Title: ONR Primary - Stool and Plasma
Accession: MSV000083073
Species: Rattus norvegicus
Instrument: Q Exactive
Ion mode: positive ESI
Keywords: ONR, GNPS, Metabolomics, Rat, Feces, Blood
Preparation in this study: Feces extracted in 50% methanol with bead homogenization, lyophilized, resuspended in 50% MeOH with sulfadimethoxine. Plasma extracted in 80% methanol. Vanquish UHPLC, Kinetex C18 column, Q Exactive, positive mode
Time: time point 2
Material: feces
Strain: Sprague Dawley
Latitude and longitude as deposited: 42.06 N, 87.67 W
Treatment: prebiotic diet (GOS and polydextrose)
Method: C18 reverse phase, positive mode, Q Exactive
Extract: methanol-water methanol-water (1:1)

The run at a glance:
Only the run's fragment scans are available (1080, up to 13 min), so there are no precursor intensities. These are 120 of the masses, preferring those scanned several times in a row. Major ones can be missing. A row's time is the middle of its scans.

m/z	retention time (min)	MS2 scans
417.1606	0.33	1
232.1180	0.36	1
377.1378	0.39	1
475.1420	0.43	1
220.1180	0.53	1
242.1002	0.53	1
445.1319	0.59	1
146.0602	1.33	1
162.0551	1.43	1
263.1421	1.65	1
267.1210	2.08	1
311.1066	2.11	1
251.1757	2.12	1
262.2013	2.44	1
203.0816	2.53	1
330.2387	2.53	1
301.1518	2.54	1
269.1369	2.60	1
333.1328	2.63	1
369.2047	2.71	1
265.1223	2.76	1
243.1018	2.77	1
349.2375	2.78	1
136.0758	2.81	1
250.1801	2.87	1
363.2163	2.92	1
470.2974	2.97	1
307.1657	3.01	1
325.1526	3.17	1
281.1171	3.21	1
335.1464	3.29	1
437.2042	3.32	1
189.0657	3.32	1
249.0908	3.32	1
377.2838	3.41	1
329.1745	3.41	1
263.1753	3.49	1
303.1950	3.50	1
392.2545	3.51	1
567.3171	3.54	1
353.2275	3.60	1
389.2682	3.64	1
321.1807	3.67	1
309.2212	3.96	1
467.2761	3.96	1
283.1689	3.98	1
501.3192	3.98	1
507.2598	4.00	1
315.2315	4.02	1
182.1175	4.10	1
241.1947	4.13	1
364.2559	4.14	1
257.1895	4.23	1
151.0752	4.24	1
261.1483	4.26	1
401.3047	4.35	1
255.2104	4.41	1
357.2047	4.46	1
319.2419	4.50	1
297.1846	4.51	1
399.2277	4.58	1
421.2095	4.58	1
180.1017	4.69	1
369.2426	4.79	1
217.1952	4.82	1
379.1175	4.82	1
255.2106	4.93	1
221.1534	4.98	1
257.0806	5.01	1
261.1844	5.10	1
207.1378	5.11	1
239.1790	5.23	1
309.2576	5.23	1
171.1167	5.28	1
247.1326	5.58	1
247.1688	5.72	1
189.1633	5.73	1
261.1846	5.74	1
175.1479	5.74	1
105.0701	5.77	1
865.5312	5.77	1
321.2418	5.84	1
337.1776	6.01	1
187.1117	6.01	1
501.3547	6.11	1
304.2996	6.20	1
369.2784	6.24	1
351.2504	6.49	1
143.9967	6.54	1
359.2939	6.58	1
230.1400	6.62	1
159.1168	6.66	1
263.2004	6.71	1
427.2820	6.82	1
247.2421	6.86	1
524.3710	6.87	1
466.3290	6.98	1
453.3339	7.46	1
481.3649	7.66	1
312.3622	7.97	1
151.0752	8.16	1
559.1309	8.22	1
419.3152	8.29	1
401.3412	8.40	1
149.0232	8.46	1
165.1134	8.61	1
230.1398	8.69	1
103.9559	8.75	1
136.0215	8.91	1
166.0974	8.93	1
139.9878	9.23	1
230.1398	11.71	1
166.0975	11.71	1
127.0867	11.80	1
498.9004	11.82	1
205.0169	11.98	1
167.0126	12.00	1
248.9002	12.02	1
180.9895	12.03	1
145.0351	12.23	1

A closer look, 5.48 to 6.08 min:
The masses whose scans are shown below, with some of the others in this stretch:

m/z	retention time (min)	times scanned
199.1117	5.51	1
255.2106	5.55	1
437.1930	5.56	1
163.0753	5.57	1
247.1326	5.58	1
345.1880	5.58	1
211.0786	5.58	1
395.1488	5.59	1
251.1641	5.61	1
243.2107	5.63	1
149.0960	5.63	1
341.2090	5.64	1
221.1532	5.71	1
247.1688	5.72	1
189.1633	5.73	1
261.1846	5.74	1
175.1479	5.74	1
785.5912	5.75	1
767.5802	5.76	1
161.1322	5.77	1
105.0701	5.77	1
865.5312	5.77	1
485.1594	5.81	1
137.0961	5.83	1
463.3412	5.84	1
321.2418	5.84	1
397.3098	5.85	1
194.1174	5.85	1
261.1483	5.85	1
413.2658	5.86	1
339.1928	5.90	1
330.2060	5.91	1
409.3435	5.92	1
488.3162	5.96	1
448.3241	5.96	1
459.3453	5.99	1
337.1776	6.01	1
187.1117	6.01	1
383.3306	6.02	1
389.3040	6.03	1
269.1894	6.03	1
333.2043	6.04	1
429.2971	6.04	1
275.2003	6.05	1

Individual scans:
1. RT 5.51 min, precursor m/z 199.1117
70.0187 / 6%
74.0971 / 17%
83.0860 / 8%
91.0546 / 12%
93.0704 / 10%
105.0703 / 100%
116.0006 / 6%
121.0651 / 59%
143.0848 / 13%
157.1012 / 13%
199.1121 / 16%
Ion formula C14H15O+; adduct and structure open.
Assigned peaks:
  m/z 199.1121 precursor
  m/z 157.1012 C12H13+ (loss of C2H2O)
  m/z 121.0651 C8H9O+ (loss of C6H6)
  m/z 105.0703 C8H9+ (loss of C6H6O)
  m/z 93.0704 C7H9+ (loss of C7H6O)
  m/z 91.0546 C7H7+ (loss of C7H8O)
  m/z 83.0860 C6H11+ (loss of C8H4O)

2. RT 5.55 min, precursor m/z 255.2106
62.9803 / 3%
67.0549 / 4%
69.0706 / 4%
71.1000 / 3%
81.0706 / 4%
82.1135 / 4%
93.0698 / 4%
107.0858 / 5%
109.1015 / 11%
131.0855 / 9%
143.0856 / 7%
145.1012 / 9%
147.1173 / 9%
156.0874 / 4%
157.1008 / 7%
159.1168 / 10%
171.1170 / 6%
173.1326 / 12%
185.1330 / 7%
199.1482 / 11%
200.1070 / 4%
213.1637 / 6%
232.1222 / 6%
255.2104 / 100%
Ion formula C19H27+; adduct and structure open.
Assigned peaks:
  m/z 255.2104 precursor
  m/z 213.1637 C16H21+ (loss of C3H6)
  m/z 199.1482 C15H19+ (loss of C4H8)
  m/z 185.1330 C14H17+ (loss of C5H10)
  m/z 173.1326 C13H17+ (loss of C6H10)
  m/z 171.1170 C13H15+ (loss of C6H12)
  m/z 159.1168 C12H15+ (loss of C7H12)
  m/z 157.1008 C12H13+ (loss of C7H14)
  m/z 147.1173 C11H15+ (loss of C8H12)
  m/z 145.1012 C11H13+ (loss of C8H14)
  m/z 143.0856 C11H11+ (loss of C8H16)
  m/z 131.0855 C10H11+ (loss of C9H16)
  m/z 109.1015 C8H13+ (loss of C11H14)
  m/z 107.0858 C8H11+ (loss of C11H16)
  m/z 93.0698 C7H9+ (loss of C12H18)
  m/z 81.0706 C6H9+ (loss of C13H18)
  m/z 69.0706 C5H9+ (loss of C14H18)
  m/z 67.0549 C5H7+ (loss of C14H20)

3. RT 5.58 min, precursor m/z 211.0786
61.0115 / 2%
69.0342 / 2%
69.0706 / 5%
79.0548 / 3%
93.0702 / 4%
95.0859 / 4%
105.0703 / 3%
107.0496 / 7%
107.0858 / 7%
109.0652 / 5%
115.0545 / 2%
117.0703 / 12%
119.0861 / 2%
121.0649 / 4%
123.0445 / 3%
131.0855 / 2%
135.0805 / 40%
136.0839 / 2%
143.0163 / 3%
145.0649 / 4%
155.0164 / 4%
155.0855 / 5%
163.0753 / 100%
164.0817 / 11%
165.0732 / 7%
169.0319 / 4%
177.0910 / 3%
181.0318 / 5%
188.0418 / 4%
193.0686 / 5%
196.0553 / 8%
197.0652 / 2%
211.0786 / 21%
Ion formula C11H15O2S+; adduct and structure open.
Assigned peaks:
  m/z 211.0786 precursor
  m/z 193.0686 C11H13OS+ (loss of H2O)
  m/z 181.0318 C9H9O2S+ (loss of C2H6)
  m/z 169.0319 C8H9O2S+ (loss of C3H6)
  m/z 165.0732 C10H13S+ (loss of CH2O2)
  m/z 163.0753 C10H11O2+ (loss of CH4S)
  m/z 155.0164 C7H7O2S+ (loss of C4H8)
  m/z 145.0649 C10H9O+
  m/z 135.0805 C9H11O+ (loss of C2H4OS)
  m/z 117.0703 C9H9+ (loss of C2H6O2S)
  m/z 109.0652 C7H9O+ (loss of C4H6OS)
  m/z 107.0858 C8H11+ (loss of C3H4O2S)
  m/z 107.0496 C7H7O+ (loss of C4H8OS)
  m/z 69.0706 C5H9+ (loss of C6H6O2S)

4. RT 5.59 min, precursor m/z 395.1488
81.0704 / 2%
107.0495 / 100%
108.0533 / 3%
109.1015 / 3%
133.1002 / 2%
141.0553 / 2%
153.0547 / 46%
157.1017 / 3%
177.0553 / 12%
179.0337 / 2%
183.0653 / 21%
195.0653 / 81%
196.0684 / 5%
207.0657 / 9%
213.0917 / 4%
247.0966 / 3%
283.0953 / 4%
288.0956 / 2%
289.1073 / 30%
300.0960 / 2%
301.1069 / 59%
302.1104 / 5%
Ion formula C23H23O6+; adduct and structure open.
Assigned peaks:
  m/z 301.1069 C17H17O5+ (loss of C6H6O)
  m/z 289.1073 C16H17O5+ (loss of C7H6O)
  m/z 207.0657 C11H11O4+ (loss of C12H12O2)
  m/z 195.0653 C10H11O4+
  m/z 183.0653 C9H11O4+
  m/z 177.0553 C10H9O3+
  m/z 153.0547 C8H9O3+
  m/z 107.0495 C7H7O+

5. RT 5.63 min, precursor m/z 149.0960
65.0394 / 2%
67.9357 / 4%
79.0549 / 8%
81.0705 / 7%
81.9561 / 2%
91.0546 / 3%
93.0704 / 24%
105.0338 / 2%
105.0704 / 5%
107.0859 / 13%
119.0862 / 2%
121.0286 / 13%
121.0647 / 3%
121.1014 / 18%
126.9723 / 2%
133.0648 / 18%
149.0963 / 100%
Ion formula C10H13O+; adduct and structure open.
Assigned peaks:
  m/z 149.0963 precursor
  m/z 133.0648 C9H9O+ (loss of CH4)
  m/z 121.1014 C9H13+ (loss of CO)
  m/z 121.0647 C8H9O+ (loss of C2H4)
  m/z 119.0862 C9H11+ (loss of CH2O)
  m/z 107.0859 C8H11+ (loss of C2H2O)
  m/z 105.0704 C8H9+ (loss of C2H4O)
  m/z 105.0338 C7H5O+ (loss of C3H8)
  m/z 93.0704 C7H9+ (loss of C3H4O)
  m/z 91.0546 C7H7+ (loss of C3H6O)
  m/z 81.0705 C6H9+ (loss of C4H4O)
  m/z 79.0549 C6H7+ (loss of C4H6O)
  m/z 65.0394 C5H5+ (loss of C5H8O)

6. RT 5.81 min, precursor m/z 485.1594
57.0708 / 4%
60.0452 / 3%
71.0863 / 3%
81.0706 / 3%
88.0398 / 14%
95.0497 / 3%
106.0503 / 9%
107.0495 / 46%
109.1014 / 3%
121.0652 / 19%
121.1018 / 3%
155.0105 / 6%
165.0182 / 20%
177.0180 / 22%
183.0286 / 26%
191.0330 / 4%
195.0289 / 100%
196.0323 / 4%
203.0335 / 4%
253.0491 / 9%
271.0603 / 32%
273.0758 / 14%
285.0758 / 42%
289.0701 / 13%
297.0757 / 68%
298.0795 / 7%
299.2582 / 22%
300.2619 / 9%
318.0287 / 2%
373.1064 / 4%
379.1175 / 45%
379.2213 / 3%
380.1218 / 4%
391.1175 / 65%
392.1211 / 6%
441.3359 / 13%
Likely formula C29H24O7 ([M+H]+, ion C29H25O7+).
Assigned peaks:
  m/z 391.1175 C23H19O6+ (loss of C6H6O)
  m/z 379.1175 C22H19O6+ (loss of C7H6O)
  m/z 297.0757 C17H13O5+ (loss of C12H12O2)
  m/z 285.0758 C16H13O5+
  m/z 273.0758 C15H13O5+
  m/z 271.0603 C15H11O5+
  m/z 253.0491 C15H9O4+
  m/z 195.0289 C9H7O5+
  m/z 183.0286 C8H7O5+
  m/z 177.0180 C9H5O4+
  m/z 165.0182 C8H5O4+
  m/z 121.0652 C8H9O+
  m/z 107.0495 C7H7O+
  m/z 57.0708 C4H9+

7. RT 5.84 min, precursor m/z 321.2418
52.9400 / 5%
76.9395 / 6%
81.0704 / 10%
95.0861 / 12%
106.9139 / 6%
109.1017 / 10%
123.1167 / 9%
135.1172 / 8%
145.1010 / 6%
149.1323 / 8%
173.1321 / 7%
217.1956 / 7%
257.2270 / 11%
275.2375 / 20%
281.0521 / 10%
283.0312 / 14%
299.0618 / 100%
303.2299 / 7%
Likely formula C20H32O3 ([M+H]+, ion C20H33O3+).

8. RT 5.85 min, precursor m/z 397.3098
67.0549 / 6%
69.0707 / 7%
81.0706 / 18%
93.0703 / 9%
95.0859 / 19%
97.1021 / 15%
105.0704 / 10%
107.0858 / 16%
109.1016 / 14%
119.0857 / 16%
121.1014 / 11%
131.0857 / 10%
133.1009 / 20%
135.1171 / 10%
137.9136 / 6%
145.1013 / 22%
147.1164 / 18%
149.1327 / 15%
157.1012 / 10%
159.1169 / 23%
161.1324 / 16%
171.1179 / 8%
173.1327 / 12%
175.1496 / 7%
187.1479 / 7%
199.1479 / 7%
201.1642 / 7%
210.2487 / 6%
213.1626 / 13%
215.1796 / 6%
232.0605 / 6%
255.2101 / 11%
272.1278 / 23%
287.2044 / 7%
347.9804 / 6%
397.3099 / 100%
Ion formula C27H41O2+; adduct and structure open.
Assigned peaks:
  m/z 397.3099 precursor
  m/z 215.1796 C16H23+ (loss of C11H18O2)
  m/z 201.1642 C15H21+ (loss of C12H20O2)
  m/z 199.1479 C15H19+ (loss of C12H22O2)
  m/z 187.1479 C14H19+
  m/z 173.1327 C13H17+
  m/z 171.1179 C13H15+
  m/z 161.1324 C12H17+
  m/z 159.1169 C12H15+
  m/z 157.1012 C12H13+
  m/z 149.1327 C11H17+
  m/z 147.1164 C11H15+
  m/z 145.1013 C11H13+
  m/z 135.1171 C10H15+
  m/z 133.1009 C10H13+
  m/z 131.0857 C10H11+
  m/z 121.1014 C9H13+
  m/z 119.0857 C9H11+
  m/z 109.1016 C8H13+
  m/z 107.0858 C8H11+
  m/z 105.0704 C8H9+
  m/z 97.1021 C7H13+
  m/z 95.0859 C7H11+
  m/z 93.0703 C7H9+
  m/z 81.0706 C6H9+
  m/z 69.0707 C5H9+
  m/z 67.0549 C5H7+

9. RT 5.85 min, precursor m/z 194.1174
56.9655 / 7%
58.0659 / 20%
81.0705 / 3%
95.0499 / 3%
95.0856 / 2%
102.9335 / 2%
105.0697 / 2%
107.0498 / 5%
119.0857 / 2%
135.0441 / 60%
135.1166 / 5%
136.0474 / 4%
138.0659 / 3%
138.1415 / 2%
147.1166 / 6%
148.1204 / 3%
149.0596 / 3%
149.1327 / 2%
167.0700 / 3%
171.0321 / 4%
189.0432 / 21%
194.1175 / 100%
Ion formula C11H16NO2+; adduct and structure open.
Assigned peaks:
  m/z 194.1175 precursor
  m/z 149.0596 C9H9O2+ (loss of C2H7N)
  m/z 135.1166 C10H15+ (loss of CHNO2)
  m/z 135.0441 C8H7O2+ (loss of C3H9N)
  m/z 107.0498 C7H7O+ (loss of C4H9NO)
  m/z 95.0499 C6H7O+ (loss of C5H9NO)
  m/z 81.0705 C6H9+ (loss of C5H7NO2)
  m/z 58.0659 C3H8N+ (loss of C8H8O2)

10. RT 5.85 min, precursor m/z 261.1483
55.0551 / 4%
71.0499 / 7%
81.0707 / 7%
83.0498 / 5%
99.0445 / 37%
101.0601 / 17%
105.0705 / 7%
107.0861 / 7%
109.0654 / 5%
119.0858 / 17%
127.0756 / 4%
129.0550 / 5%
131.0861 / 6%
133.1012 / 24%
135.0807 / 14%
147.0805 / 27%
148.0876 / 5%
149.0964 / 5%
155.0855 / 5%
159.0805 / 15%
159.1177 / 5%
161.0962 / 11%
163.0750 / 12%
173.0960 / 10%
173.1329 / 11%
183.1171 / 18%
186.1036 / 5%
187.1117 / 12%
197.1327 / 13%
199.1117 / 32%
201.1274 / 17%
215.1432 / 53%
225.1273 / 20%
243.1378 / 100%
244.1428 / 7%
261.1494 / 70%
Likely formula C16H20O3 ([M+H]+, ion C16H21O3+).
Assigned peaks:
  m/z 261.1494 precursor
  m/z 243.1378 C16H19O2+ (loss of H2O)
  m/z 225.1273 C16H17O+ (loss of 2 H2O)
  m/z 215.1432 C15H19O+ (loss of CH2O2)
  m/z 201.1274 C14H17O+ (loss of C2H4O2)
  m/z 199.1117 C14H15O+ (loss of C2H6O2)
  m/z 197.1327 C15H17+ (loss of CH2O2 + H2O)
  m/z 187.1117 C13H15O+ (loss of C3H6O2)
  m/z 183.1171 C14H15+ (loss of C2H6O3)
  m/z 173.1329 C13H17+ (loss of C3H4O3)
  m/z 173.0960 C12H13O+ (loss of C4H8O2)
  m/z 163.0750 C10H11O2+ (loss of C6H10O)
  m/z 161.0962 C11H13O+ (loss of C5H8O2)
  m/z 159.1177 C12H15+ (loss of C4H6O3)
  m/z 159.0805 C11H11O+ (loss of C5H10O2)
  m/z 155.0855 C12H11+ (loss of C4H10O3)
  m/z 149.0964 C10H13O+ (loss of C6H8O2)
  m/z 147.0805 C10H11O+ (loss of C6H10O2)
  m/z 135.0807 C9H11O+ (loss of C7H10O2)
  m/z 133.1012 C10H13+ (loss of C6H8O3)
  m/z 131.0861 C10H11+ (loss of C6H10O3)
  m/z 129.0550 C6H9O3+ (loss of C10H12)
  m/z 119.0858 C9H11+ (loss of C7H10O3)
  m/z 109.0654 C7H9O+ (loss of C9H12O2)
  m/z 107.0861 C8H11+ (loss of C8H10O3)
  m/z 105.0705 C8H9+ (loss of C8H12O3)
  m/z 101.0601 C5H9O2+ (loss of C11H12O)
  m/z 99.0445 C5H7O2+ (loss of C11H14O)
  m/z 83.0498 C5H7O+ (loss of C11H14O2)
  m/z 81.0707 C6H9+ (loss of C10H12O3)
  m/z 71.0499 C4H7O+ (loss of C12H14O2)
  m/z 55.0551 C4H7+
Chance of each structure:
  CC(O)C=CC1C=CC(=O)C1=CCCCCCC(=O)O as [M+H-H2O]+: 0.06
  CC=CCC1C=CC(=O)C1=CCC1CCCC(=O)O1 as [M+H]+: 0.05
  other: 0.89

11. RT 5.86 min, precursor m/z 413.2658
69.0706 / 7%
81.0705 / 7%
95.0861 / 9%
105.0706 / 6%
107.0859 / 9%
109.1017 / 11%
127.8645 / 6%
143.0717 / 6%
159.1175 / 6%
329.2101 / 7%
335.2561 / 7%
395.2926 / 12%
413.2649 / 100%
Ion formula C24H38NaO4+; adduct and structure open.
Assigned peaks:
  m/z 413.2649 precursor
  m/z 329.2101 C19H30NaO3+ (loss of C5H8O)
  m/z 159.1175 C12H15+
  m/z 109.1017 C8H13+
  m/z 107.0859 C8H11+
  m/z 105.0706 C8H9+
  m/z 95.0861 C7H11+
  m/z 81.0705 C6H9+
  m/z 69.0706 C5H9+

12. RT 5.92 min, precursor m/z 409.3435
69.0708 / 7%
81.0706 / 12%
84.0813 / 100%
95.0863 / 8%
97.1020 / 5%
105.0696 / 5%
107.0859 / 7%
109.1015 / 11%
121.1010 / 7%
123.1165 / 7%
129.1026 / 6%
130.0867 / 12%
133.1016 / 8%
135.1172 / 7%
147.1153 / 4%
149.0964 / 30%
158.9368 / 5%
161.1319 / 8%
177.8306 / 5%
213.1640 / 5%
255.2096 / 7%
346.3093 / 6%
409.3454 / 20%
[M+H]+ of C24H44N2O3. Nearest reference: FA 18:2 amide of lysine; the fit is partial.
Assigned peaks:
  m/z 409.3454 precursor
  m/z 161.1319 C12H17+
  m/z 149.0964 C10H13O+
  m/z 135.1172 C10H15+
  m/z 133.1016 C10H13+
  m/z 130.0867 C6H12NO2+
  m/z 129.1026 C6H13N2O+
  m/z 123.1165 C9H15+
  m/z 121.1010 C9H13+
  m/z 109.1015 C8H13+
  m/z 107.0859 C8H11+
  m/z 105.0696 C8H9+
  m/z 95.0863 C7H11+
  m/z 84.0813 C5H10N+
  m/z 81.0706 C6H9+

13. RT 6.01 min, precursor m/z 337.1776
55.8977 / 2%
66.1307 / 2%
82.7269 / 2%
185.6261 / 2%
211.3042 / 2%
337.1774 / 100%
Best ion formula, uncertain: C20H26NaO3+. A better scan would help confirm this.

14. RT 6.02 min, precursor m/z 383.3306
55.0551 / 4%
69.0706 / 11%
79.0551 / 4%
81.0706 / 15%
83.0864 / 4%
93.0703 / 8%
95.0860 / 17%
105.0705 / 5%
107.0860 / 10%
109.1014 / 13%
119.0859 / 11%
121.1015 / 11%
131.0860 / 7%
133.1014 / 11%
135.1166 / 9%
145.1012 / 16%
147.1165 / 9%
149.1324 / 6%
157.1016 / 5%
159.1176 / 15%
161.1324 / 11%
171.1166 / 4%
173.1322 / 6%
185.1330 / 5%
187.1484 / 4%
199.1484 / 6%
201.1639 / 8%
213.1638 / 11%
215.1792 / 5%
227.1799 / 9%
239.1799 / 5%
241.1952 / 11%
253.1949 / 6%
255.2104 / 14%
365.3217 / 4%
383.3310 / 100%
Ion formula C27H43O+; adduct and structure open. Class: Steroids and steroid derivatives.
Assigned peaks:
  m/z 383.3310 precursor
  m/z 365.3217 C27H41+ (loss of H2O)
  m/z 255.2104 C19H27+ (loss of C8H16O)
  m/z 253.1949 C19H25+ (loss of C8H18O)
  m/z 241.1952 C18H25+ (loss of C9H18O)
  m/z 239.1799 C18H23+ (loss of C9H20O)
  m/z 227.1799 C17H23+ (loss of C10H20O)
  m/z 215.1792 C16H23+ (loss of C11H20O)
  m/z 213.1638 C16H21+ (loss of C11H22O)
  m/z 201.1639 C15H21+ (loss of C12H22O)
  m/z 199.1484 C15H19+ (loss of C12H24O)
  m/z 187.1484 C14H19+ (loss of C13H24O)
  m/z 185.1330 C14H17+ (loss of C13H26O)
  m/z 173.1322 C13H17+
  m/z 171.1166 C13H15+
  m/z 161.1324 C12H17+
  m/z 159.1176 C12H15+
  m/z 157.1016 C12H13+
  m/z 149.1324 C11H17+
  m/z 147.1165 C11H15+
  m/z 145.1012 C11H13+
  m/z 135.1166 C10H15+
  m/z 133.1014 C10H13+
  m/z 131.0860 C10H11+
  m/z 121.1015 C9H13+
  m/z 119.0859 C9H11+
  m/z 109.1014 C8H13+
  m/z 107.0860 C8H11+
  m/z 105.0705 C8H9+
  m/z 95.0860 C7H11+
  m/z 93.0703 C7H9+
  m/z 83.0864 C6H11+
  m/z 81.0706 C6H9+
  m/z 79.0551 C6H7+
  m/z 69.0706 C5H9+
  m/z 55.0551 C4H7+

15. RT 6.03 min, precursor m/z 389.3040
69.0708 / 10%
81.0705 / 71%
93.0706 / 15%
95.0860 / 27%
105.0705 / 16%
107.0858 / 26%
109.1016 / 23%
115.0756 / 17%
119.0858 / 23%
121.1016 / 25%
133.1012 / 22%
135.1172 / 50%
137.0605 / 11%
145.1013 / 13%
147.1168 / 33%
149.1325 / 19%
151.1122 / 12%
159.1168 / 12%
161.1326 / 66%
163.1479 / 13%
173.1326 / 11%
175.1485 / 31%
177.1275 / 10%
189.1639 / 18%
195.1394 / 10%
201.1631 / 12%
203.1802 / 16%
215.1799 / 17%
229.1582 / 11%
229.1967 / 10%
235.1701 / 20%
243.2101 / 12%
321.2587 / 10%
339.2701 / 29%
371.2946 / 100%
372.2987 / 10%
Ion formula C25H41O3+; adduct and structure open.
Assigned peaks:
  m/z 371.2946 C25H39O2+ (loss of H2O)
  m/z 321.2587 C24H33+
  m/z 235.1701 C15H23O2+ (loss of C10H18O)
  m/z 229.1582 C16H21O+ (loss of C9H20O2)
  m/z 215.1799 C16H23+ (loss of C9H18O3)
  m/z 203.1802 C15H23+ (loss of C10H18O3)
  m/z 189.1639 C14H21+
  m/z 177.1275 C12H17O+
  m/z 175.1485 C13H19+
  m/z 173.1326 C13H17+
  m/z 163.1479 C12H19+
  m/z 161.1326 C12H17+
  m/z 159.1168 C12H15+
  m/z 151.1122 C10H15O+
  m/z 149.1325 C11H17+
  m/z 147.1168 C11H15+
  m/z 145.1013 C11H13+
  m/z 137.0605 C8H9O2+
  m/z 135.1172 C10H15+
  m/z 133.1012 C10H13+
  m/z 121.1016 C9H13+
  m/z 119.0858 C9H11+
  m/z 115.0756 C6H11O2+
  m/z 109.1016 C8H13+
  m/z 107.0858 C8H11+
  m/z 105.0705 C8H9+
  m/z 95.0860 C7H11+
  m/z 93.0706 C7H9+
  m/z 81.0705 C6H9+
  m/z 69.0708 C5H9+
Chance of each structure for C25H42O4 [M+H-H2O]+:
  Methyl Deoxycholate, COC(=O)CCC(C)C1CCC2C3CCC4CC(O)CCC4(C)C3CC(O)C12C: 0.23
  COC1CCC2(C)C(CCC3C2CC(O)C2(C)C(C(C)CCC(=O)O)CCC32)C1: 0.03
  other: 0.74

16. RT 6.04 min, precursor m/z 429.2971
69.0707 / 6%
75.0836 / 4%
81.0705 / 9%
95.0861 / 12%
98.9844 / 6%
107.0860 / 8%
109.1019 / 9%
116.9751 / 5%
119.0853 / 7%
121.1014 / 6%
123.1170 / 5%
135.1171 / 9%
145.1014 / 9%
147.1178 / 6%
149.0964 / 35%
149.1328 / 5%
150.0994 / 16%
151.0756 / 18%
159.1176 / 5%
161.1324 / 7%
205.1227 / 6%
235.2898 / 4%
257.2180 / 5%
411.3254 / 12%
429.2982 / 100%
Likely formula C25H42O4 ([M+Na]+, ion C25H42NaO4+).
Assigned peaks:
  m/z 429.2982 precursor
  m/z 205.1227 C13H17O2+
  m/z 161.1324 C12H17+
  m/z 159.1176 C12H15+
  m/z 151.0756 C9H11O2+
  m/z 149.1328 C11H17+
  m/z 149.0964 C10H13O+
  m/z 147.1178 C11H15+
  m/z 145.1014 C11H13+
  m/z 135.1171 C10H15+
  m/z 123.1170 C9H15+
  m/z 121.1014 C9H13+
  m/z 119.0853 C9H11+
  m/z 109.1019 C8H13+
  m/z 107.0860 C8H11+
  m/z 95.0861 C7H11+
  m/z 81.0705 C6H9+
  m/z 69.0707 C5H9+

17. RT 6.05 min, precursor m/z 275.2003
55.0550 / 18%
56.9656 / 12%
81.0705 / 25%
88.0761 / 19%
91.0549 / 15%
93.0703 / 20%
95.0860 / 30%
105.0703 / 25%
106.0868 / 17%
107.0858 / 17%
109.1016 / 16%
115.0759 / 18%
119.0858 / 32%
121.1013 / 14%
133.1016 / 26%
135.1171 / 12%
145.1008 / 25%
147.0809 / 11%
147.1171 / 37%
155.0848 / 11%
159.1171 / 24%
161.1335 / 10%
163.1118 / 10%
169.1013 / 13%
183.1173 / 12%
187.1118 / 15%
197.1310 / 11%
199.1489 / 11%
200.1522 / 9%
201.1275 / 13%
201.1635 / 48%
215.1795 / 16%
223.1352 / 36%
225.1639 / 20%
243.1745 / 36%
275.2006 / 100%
Losses from the precursor: CH4O to 243.1745, C2H4O2 to 215.1795. Small ions: 163.1118 C11H15O+, 159.1171 C12H15+, 147.1171 C11H15+, 135.1171 C10H15+, 133.1016 C10H13+, 121.1013 C9H13+, 119.0858 C9H11+, 115.0759 C6H11O2+, 109.1016 C8H13+, 107.0858 C8H11+, 105.0703 C8H9+, 95.0860 C7H11+, 93.0703 C7H9+, 91.0549 C7H7+, 81.0705 C6H9+.

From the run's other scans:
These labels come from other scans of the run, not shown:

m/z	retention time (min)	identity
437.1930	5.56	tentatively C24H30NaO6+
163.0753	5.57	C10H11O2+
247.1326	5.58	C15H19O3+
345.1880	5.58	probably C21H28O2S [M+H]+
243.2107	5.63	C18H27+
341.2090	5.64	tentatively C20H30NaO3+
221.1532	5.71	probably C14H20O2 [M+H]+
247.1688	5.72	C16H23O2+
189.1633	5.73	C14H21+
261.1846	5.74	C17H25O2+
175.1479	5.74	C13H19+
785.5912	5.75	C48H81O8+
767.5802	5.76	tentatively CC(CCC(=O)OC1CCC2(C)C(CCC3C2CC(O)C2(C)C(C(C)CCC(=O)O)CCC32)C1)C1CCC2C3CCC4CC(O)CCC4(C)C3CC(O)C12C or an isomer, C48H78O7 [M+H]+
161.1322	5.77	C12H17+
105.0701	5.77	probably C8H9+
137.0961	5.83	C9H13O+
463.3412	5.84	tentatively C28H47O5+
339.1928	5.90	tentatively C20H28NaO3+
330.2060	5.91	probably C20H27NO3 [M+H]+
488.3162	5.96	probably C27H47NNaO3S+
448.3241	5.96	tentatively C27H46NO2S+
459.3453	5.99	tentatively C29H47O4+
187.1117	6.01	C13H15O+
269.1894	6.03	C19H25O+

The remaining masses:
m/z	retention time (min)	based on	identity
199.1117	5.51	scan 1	C14H15O+
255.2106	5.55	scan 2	C19H27+
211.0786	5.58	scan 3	C11H15O2S+
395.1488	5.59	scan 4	C23H23O6+
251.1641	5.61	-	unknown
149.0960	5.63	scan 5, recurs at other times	C10H13O+ (perhaps background, or a peak's tail)
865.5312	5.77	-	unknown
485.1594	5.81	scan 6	probably C29H24O7 [M+H]+
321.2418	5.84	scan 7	probably C20H32O3 [M+H]+
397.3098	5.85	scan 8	C27H41O2+
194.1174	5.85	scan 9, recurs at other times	C11H16NO2+ (perhaps background, or a peak's tail)
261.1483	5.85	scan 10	probably C16H20O3 [M+H]+
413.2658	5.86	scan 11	C24H38NaO4+
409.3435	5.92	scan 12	tentatively FA 18:2 amide of lysine or an isomer, C24H44N2O3 [M+H]+
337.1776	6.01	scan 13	tentatively C20H26NaO3+
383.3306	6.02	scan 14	C27H43O+
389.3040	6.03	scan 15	C25H41O3+
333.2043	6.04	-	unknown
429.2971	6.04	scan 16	probably C25H42O4 [M+Na]+
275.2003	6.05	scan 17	unknown